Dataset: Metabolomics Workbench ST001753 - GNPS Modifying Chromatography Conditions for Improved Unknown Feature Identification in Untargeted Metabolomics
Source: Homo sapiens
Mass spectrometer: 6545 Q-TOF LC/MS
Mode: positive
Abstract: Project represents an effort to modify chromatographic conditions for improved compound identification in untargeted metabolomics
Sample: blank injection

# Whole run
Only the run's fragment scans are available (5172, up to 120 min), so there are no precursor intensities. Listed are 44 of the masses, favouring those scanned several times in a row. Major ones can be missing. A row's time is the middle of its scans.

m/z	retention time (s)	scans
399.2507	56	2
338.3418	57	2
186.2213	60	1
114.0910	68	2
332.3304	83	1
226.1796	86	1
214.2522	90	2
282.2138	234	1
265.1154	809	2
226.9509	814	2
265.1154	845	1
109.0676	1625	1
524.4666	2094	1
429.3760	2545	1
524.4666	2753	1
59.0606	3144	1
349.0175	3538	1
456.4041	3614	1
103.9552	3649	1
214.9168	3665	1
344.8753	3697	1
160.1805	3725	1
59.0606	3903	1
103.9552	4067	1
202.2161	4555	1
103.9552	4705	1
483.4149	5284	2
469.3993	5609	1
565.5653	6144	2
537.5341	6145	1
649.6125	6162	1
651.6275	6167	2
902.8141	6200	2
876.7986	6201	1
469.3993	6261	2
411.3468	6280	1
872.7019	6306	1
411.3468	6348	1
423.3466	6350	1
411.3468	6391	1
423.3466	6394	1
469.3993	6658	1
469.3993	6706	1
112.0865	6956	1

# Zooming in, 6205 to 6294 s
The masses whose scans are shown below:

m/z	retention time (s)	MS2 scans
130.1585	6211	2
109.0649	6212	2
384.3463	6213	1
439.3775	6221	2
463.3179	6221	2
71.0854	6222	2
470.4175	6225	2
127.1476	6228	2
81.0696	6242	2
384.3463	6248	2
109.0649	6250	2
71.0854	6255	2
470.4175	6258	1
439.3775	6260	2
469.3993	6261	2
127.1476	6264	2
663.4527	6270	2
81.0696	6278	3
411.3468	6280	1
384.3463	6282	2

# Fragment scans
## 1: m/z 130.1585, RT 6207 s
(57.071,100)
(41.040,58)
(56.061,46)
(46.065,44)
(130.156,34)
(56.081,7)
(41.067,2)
Composition C8H20N+; not identified further. (p = 1.00). Likely class: Organonitrogen compounds.
Peak formulas, by exact mass:
- 41.040: C3H5+
- 46.065: C2H8N+ (C6H12 lost)

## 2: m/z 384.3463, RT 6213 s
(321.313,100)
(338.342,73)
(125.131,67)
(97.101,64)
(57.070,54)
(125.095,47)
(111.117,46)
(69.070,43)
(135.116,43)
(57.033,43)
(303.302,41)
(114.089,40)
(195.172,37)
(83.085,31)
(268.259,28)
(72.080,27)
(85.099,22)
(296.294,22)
Ion C23H46NO3+, likely [M+H]+ of C23H45NO3; structure open. (p = 0.82).
Peak formulas, by exact mass:
- 57.033: C3H5O+
- 57.070: C4H9+
- 69.070: C5H9+
- 72.080: C4H10N+
- 83.085: C6H11+
- 97.101: C7H13+
- 111.117: C8H15+
- 125.095: C8H13O+
- 135.116: C10H15+
- 296.294: C19H38NO+ (C4H8O2 lost)
- 321.313: C22H41O+ (CH5NO2 lost)
- 338.342: C22H44NO+ (CH2O2 lost)
Ranked candidates for C23H45NO3 [M+H]+:
- 23-amino-23-oxotricosanoic acid, NC(=O)CCCCCCCCCCCCCCCCCCCCCC(=O)O (0.15)
- none of these (0.85)

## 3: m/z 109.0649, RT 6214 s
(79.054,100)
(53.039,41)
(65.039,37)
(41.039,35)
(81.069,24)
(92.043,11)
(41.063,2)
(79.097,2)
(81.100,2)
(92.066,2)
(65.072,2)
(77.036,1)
Ion C7H9O+, likely [M+H]+ of C7H8O; structure open. (p = 0.80).
Peak formulas, by exact mass:
- 41.039: C3H5+ (C4H4O lost)
- 53.039: C4H5+ (C3H4O lost)
- 65.039: C5H5+ (C2H4O lost)
- 79.054: C6H7+ (CH2O lost)
- 81.069: C6H9+ (CO lost)

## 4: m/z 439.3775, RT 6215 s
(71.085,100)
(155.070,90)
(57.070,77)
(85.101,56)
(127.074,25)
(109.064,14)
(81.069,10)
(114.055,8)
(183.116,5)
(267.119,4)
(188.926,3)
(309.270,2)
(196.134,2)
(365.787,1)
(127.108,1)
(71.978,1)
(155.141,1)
Ion C27H51O4+, likely [M+H]+ of C27H50O4; structure open. (p = 0.98). Likely class: Fatty Acyls.
Peak formulas, by exact mass:
- 57.070: C4H9+
- 71.085: C5H11+
- 85.101: C6H13+
- 109.064: C7H9O+
- 155.070: C8H11O3+
- 183.116: C14H15+
Ranked candidates for C27H50O4 [M+H]+:
- CC(C)CCCCCCCOC(=O)C1CCCCC1C(=O)OCCCCCCC(C)C (in silico) (0.10)
- CC(C)CCCCCCCCOC(=O)C1CCCCC1C(=O)OCCCCCC(C)C (0.08)
- CC(C)CCCCCCCCCOC(=O)C1CCCCC1C(=O)OCCCCC(C)C (0.07)
- CC(C)CCCCCCCCCCOC(=O)C1CCCCC1C(=O)OCCCC(C)C (0.05)
- CCCCCCCOC(=O)C1CCCCC1C(=O)OCCCCCCCCCC(C)C (0.03)
- none of these (0.67)

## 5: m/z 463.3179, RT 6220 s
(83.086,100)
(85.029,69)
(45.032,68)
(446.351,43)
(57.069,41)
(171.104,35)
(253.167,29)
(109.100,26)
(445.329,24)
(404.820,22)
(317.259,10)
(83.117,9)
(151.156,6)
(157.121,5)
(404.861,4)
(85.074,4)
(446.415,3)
Fragments with one fitting formula: 85.029 C4H5O2+, 83.086 C6H11+, 57.069 C4H9+.

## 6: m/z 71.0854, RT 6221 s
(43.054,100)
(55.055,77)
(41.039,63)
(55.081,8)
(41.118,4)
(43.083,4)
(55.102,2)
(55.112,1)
Composition C5H11+; not identified further. May be an in-source fragment. (p = 0.90).
Peak formulas, by exact mass:
- 41.039: C3H5+ (C2H6 lost)
- 43.054: C3H7+ (C2H4 lost)
- 55.055: C4H7+ (CH4 lost)

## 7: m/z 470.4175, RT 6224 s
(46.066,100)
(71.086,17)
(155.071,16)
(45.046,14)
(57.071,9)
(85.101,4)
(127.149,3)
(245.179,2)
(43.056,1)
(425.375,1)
Ranked ion formulas (unconfirmed): C28H56NO4+, score 0.56. Under C28H56NO4+: fragment formulas: 155.071 C8H11O3+, 85.101 C6H13+, 71.086 C5H11+, 57.071 C4H9+, 46.066 C2H8N+.

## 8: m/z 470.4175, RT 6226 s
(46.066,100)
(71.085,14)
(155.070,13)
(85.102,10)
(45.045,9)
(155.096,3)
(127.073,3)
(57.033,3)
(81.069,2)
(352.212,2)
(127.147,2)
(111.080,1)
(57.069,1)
Ranked ion formulas (unconfirmed): C28H56NO4+, score 0.53. Under C28H56NO4+: peaks explained: 155.070 C8H11O3+, 85.102 C6H13+, 71.085 C5H11+, 46.066 C2H8N+.

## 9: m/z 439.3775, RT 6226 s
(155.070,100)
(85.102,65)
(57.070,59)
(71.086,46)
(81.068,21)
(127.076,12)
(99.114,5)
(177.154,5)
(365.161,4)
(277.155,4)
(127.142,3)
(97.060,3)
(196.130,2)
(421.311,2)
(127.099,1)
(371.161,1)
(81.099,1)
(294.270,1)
Ion C27H51O4+, likely [M+H]+ of C27H50O4; structure open. (p = 0.97). Likely class: Fatty Acyls.
Peak formulas, by exact mass:
- 57.070: C4H9+
- 71.086: C5H11+
- 85.102: C6H13+
- 127.076: C7H11O2+
- 155.070: C8H11O3+
Ranked candidates for C27H50O4 [M+H]+:
- CC(C)CCCCCCCOC(=O)C1CCCCC1C(=O)OCCCCCCC(C)C (in silico) (0.10)
- CC(C)CCCCCCCCOC(=O)C1CCCCC1C(=O)OCCCCCC(C)C (0.08)
- CC(C)CCCCCCCCCOC(=O)C1CCCCC1C(=O)OCCCCC(C)C (0.07)
- CC(C)CCCCCCCCCCOC(=O)C1CCCCC1C(=O)OCCCC(C)C (0.05)
- CCCCCCCOC(=O)C1CCCCC1C(=O)OCCCCCCCCCC(C)C (0.03)
- none of these (0.67)

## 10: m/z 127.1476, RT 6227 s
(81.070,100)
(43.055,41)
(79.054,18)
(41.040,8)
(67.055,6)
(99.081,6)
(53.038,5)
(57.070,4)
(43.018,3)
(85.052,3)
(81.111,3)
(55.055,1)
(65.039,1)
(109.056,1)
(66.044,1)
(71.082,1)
Composition C9H19+; not identified further. Some main peaks are unassigned, so the spectrum may be mixed.

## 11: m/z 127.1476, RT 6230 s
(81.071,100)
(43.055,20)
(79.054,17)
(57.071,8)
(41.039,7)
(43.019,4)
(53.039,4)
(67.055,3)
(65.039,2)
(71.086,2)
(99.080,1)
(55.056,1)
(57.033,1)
Composition C9H19+; not identified further. Some main peaks are unassigned, so the spectrum may be mixed.

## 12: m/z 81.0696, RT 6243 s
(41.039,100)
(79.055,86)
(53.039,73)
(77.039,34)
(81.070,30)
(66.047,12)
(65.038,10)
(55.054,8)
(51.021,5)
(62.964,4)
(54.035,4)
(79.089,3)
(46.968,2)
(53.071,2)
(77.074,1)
Ion formula probably C6H9+. May be an in-source fragment. (p = 0.73).
Peak formulas, by exact mass:
- 41.039: C3H5+ (C3H4 lost)
- 53.039: C4H5+ (C2H4 lost)
- 55.054: C4H7+ (C2H2 lost)
- 65.038: C5H5+ (CH4 lost)
- 81.070: precursor

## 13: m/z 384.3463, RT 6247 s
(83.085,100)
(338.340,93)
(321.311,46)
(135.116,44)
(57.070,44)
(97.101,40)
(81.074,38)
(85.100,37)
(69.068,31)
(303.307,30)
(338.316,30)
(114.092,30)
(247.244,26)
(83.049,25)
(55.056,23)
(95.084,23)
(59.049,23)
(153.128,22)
Tentatively 23-amino-23-oxotricosanoic acid, NC(=O)CCCCCCCCCCCCCCCCCCCCCC(=O)O or a related isomer (C23H45NO3, [M+H]+). (p = 0.64).
Peak formulas, by exact mass:
- 57.070: C4H9+
- 59.049: C3H7O+
- 83.049: C5H7O+
- 83.085: C6H11+
- 85.100: C6H13+
- 97.101: C7H13+
- 114.092: C6H12NO+
- 135.116: C10H15+
- 153.128: C10H17O+

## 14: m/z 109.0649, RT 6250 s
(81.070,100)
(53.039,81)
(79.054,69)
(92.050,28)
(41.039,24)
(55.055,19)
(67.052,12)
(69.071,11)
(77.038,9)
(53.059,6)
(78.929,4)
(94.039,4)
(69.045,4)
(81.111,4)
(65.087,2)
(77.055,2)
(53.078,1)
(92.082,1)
Ion C7H9O+, likely [M+H]+ of C7H8O; structure open. (p = 0.79).
Peak formulas, by exact mass:
- 41.039: C3H5+ (C4H4O lost)
- 53.039: C4H5+ (C3H4O lost)
- 55.055: C4H7+ (C3H2O lost)
- 77.038: C6H5+ (CH4O lost)
- 79.054: C6H7+ (CH2O lost)
- 81.070: C6H9+ (CO lost)

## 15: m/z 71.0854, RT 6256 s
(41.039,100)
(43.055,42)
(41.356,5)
Composition C5H11+; not identified further. May be an in-source fragment. (p = 1.00).
Peak formulas, by exact mass:
- 41.039: C3H5+ (C2H6 lost)
- 43.055: C3H7+ (C2H4 lost)

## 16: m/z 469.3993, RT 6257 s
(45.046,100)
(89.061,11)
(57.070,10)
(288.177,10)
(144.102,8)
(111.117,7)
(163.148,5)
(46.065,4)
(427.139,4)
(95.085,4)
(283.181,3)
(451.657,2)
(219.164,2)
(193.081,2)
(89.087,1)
Ranked ion formulas (unconfirmed): C27H53N2O4+, score 0.70. Top candidate: [M+H]+ of C27H52N2O4. Under C27H53N2O4+: peaks explained: 163.148 C12H19+, 144.102 C7H14NO2+, 111.117 C8H15+, 57.070 C4H9+, 46.065 C2H8N+.

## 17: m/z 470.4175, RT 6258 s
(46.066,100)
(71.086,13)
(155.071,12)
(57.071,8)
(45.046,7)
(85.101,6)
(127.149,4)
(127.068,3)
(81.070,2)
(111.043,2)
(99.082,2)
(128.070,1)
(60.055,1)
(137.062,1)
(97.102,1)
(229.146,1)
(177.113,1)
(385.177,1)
Fragments with one fitting formula: 155.071 C8H11O3+, 85.101 C6H13+, 71.086 C5H11+, 57.071 C4H9+.

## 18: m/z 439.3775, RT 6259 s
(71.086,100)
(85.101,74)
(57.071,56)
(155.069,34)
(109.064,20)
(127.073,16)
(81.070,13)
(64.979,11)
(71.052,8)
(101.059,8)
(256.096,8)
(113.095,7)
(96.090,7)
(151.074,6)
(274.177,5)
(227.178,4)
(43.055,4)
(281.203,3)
Ion C27H51O4+, likely [M+H]+ of C27H50O4; structure open. (p = 0.96). Likely class: Fatty Acyls.
Peak formulas, by exact mass:
- 57.071: C4H9+
- 71.086: C5H11+
- 81.070: C6H9+
- 85.101: C6H13+
- 101.059: C5H9O2+
- 109.064: C7H9O+
- 113.095: C7H13O+
- 151.074: C9H11O2+
Ranked candidates for C27H50O4 [M+H]+:
- CC(C)CCCCCCCOC(=O)C1CCCCC1C(=O)OCCCCCCC(C)C (in silico) (0.10)
- CC(C)CCCCCCCCOC(=O)C1CCCCC1C(=O)OCCCCCC(C)C (0.08)
- CC(C)CCCCCCCCCOC(=O)C1CCCCC1C(=O)OCCCCC(C)C (0.07)
- CC(C)CCCCCCCCCCOC(=O)C1CCCCC1C(=O)OCCCC(C)C (0.05)
- CCCCCCCOC(=O)C1CCCCC1C(=O)OCCCCCCCCCC(C)C (0.03)
- none of these (0.67)

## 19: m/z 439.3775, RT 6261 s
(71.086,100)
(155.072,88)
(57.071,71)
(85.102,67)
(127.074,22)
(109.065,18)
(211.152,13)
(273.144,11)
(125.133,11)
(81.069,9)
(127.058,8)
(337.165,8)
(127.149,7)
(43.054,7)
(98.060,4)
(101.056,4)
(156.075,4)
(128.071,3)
Ion C27H51O4+, likely [M+H]+ of C27H50O4; structure open. (p = 0.97). Likely class: Fatty Acyls.
Peak formulas, by exact mass:
- 43.054: C3H7+
- 71.086: C5H11+
- 81.069: C6H9+
- 85.102: C6H13+
- 109.065: C7H9O+
- 125.133: C9H17+
- 127.149: C9H19+
- 155.072: C8H11O3+
Ranked candidates for C27H50O4 [M+H]+:
- CC(C)CCCCCCCOC(=O)C1CCCCC1C(=O)OCCCCCCC(C)C (in silico) (0.10)
- CC(C)CCCCCCCCOC(=O)C1CCCCC1C(=O)OCCCCCC(C)C (0.08)
- CC(C)CCCCCCCCCOC(=O)C1CCCCC1C(=O)OCCCCC(C)C (0.07)
- CC(C)CCCCCCCCCCOC(=O)C1CCCCC1C(=O)OCCCC(C)C (0.05)
- CCCCCCCOC(=O)C1CCCCC1C(=O)OCCCCCCCCCC(C)C (0.03)
- none of these (0.67)

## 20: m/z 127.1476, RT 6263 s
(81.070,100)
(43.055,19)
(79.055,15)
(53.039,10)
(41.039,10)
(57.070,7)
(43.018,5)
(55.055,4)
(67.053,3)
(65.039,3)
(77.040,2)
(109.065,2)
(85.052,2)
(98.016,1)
Composition C9H19+; not identified further. Some main peaks are unassigned, so the spectrum may be mixed.

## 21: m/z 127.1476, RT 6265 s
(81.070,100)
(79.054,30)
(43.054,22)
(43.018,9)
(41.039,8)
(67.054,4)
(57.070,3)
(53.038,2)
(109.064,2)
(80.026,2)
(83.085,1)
Composition C9H19+; not identified further. Some main peaks are unassigned, so the spectrum may be mixed.

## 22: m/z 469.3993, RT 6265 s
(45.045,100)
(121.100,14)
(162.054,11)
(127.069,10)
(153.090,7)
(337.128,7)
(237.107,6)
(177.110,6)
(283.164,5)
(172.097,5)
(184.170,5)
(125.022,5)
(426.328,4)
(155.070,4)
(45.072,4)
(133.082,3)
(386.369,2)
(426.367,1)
Ranked ion formulas (unconfirmed): C27H53N2O4+, score 0.46.

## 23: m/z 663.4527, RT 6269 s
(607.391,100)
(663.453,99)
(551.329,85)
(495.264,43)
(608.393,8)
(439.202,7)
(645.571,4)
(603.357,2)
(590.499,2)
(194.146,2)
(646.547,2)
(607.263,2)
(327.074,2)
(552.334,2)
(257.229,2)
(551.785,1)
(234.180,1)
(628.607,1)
Likely Tris(2,4-di-tert-butylphenyl)phosphate, CC(C)(C)c1ccc(OP(=O)(Oc2ccc(C(C)(C)C)cc2C(C)(C)C)Oc2ccc(C(C)(C)C)cc2C(C)(C)C)c(C(C)(C)C)c1 (C42H63O4P, [M+H]+). (p = 0.77). Likely class: Organic phosphoric acids and derivatives.
Peak formulas, by exact mass:
- 439.202: C26H32O4P+
- 495.264: C30H40O4P+ (C12H24 lost)
- 551.329: C34H48O4P+ (C8H16 lost)
- 607.391: C38H56O4P+ (C4H8 lost)
- 663.453: precursor
Ranked candidates for C42H63O4P [M+H]+:
- Tris(2,4-di-tert-butylphenyl)phosphate, CC(C)(C)c1ccc(OP(=O)(Oc2ccc(C(C)(C)C)cc2C(C)(C)C)Oc2ccc(C(C)(C)C)cc2C(C)(C)C)c(C(C)(C)C)c1 (0.77)
- none of these (0.23)

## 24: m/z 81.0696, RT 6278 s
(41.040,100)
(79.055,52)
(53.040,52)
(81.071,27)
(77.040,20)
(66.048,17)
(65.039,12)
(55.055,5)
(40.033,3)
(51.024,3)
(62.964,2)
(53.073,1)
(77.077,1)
Composition C6H9+; not identified further. May be an in-source fragment.

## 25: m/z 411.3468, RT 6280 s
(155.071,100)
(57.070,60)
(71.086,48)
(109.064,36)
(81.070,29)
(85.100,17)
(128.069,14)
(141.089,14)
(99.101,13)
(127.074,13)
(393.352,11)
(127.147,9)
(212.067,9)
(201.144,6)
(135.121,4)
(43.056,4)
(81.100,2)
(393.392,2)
Ion C25H47O4+, likely [M+H]+ of C25H46O4; structure open. (p = 0.95). Likely class: Fatty Acyls.
Peak formulas, by exact mass:
- 57.070: C4H9+
- 71.086: C5H11+
- 81.070: C6H9+
- 85.100: C6H13+
- 109.064: C7H9O+
- 155.071: C8H11O3+
Ranked candidates for C25H46O4 [M+H]+:
- CC(C)CCCCCCOC(=O)C1CCCCC1C(=O)OCCCCCC(C)C (0.10)
- none of these (0.90)

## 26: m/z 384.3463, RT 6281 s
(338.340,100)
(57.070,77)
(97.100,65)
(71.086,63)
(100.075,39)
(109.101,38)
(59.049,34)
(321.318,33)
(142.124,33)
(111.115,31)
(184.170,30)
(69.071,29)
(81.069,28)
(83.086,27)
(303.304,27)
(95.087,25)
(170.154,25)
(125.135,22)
Ion C23H46NO3+, likely [M+H]+ of C23H45NO3; structure open. (p = 0.95).
Peak formulas, by exact mass:
- 57.070: C4H9+
- 59.049: C3H7O+
- 71.086: C5H11+
- 81.069: C6H9+
- 83.086: C6H11+
- 97.100: C7H13+
- 100.075: C5H10NO+
- 109.101: C8H13+
- 170.154: C10H20NO+
- 184.170: C11H22NO+
- 303.304: C22H39+
- 338.340: C22H44NO+ (CH2O2 lost)

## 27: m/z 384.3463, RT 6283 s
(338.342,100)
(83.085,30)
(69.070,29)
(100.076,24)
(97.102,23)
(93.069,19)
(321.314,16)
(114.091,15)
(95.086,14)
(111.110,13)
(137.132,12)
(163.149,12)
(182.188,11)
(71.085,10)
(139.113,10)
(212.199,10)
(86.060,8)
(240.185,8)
Ion C23H46NO3+, likely [M+H]+ of C23H45NO3; structure open. (p = 0.97).
Peak formulas, by exact mass:
- 69.070: C5H9+
- 71.085: C5H11+
- 83.085: C6H11+
- 86.060: C4H8NO+
- 95.086: C7H11+
- 97.102: C7H13+
- 100.076: C5H10NO+
- 114.091: C6H12NO+
- 137.132: C10H17+
- 139.113: C9H15O+
- 163.149: C12H19+
- 321.314: C22H41O+ (CH5NO2 lost)
- 338.342: C22H44NO+ (CH2O2 lost)
Ranked candidates for C23H45NO3 [M+H]+:
- 23-amino-23-oxotricosanoic acid, NC(=O)CCCCCCCCCCCCCCCCCCCCCC(=O)O (0.15)
- none of these (0.85)

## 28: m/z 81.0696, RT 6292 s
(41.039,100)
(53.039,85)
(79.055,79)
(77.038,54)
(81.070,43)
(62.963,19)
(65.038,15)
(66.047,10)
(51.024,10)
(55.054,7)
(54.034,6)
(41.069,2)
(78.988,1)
Ion formula probably C6H9+. (p = 0.73).
Peak formulas, by exact mass:
- 41.039: C3H5+ (C3H4 lost)
- 51.024: C4H3+ (C2H6 lost)
- 53.039: C4H5+ (C2H4 lost)
- 55.054: C4H7+ (C2H2 lost)
- 65.038: C5H5+ (CH4 lost)
- 81.070: precursor

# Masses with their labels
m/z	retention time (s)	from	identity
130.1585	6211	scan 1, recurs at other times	C8H20N+ (perhaps background, or a peak's tail)
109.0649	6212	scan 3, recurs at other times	probably C7H8O [M+H]+ (perhaps background, or a peak's tail)
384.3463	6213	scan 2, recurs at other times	probably C23H45NO3 [M+H]+ (perhaps background, or a peak's tail)
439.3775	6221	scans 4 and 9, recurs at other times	probably C27H50O4 [M+H]+ (perhaps background, or a peak's tail)
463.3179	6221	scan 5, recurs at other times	no label (perhaps background, or a peak's tail)
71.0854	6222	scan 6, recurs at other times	probably C5H11+ (perhaps background, or a peak's tail)
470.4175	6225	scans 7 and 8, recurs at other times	no label (perhaps background, or a peak's tail)
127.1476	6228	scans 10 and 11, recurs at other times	probably C9H19+ (the spectrum may be mixed) (perhaps background, or a peak's tail)
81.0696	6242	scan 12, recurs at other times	tentatively C6H9+ (perhaps background, or a peak's tail)
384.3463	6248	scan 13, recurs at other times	tentatively 23-amino-23-oxotricosanoic acid or an isomer, C23H45NO3 [M+H]+ (perhaps background, or a peak's tail)
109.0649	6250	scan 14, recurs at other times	probably C7H8O [M+H]+ (perhaps background, or a peak's tail)
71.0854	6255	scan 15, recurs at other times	C5H11+ (perhaps background, or a peak's tail)
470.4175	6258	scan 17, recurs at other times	no label (perhaps background, or a peak's tail)
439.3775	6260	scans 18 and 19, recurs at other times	probably C27H50O4 [M+H]+ (perhaps background, or a peak's tail)
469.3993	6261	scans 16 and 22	no label
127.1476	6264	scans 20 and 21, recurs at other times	probably C9H19+ (the spectrum may be mixed) (perhaps background, or a peak's tail)
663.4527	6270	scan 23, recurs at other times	likely Tris(2,4-di-tert-butylphenyl)phosphate, C42H63O4P [M+H]+, usually a lab contaminant (perhaps background, or a peak's tail)
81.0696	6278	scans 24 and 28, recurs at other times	probably C6H9+ (perhaps background, or a peak's tail)
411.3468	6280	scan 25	probably C25H46O4 [M+H]+
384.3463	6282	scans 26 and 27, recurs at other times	probably C23H45NO3 [M+H]+ (perhaps background, or a peak's tail)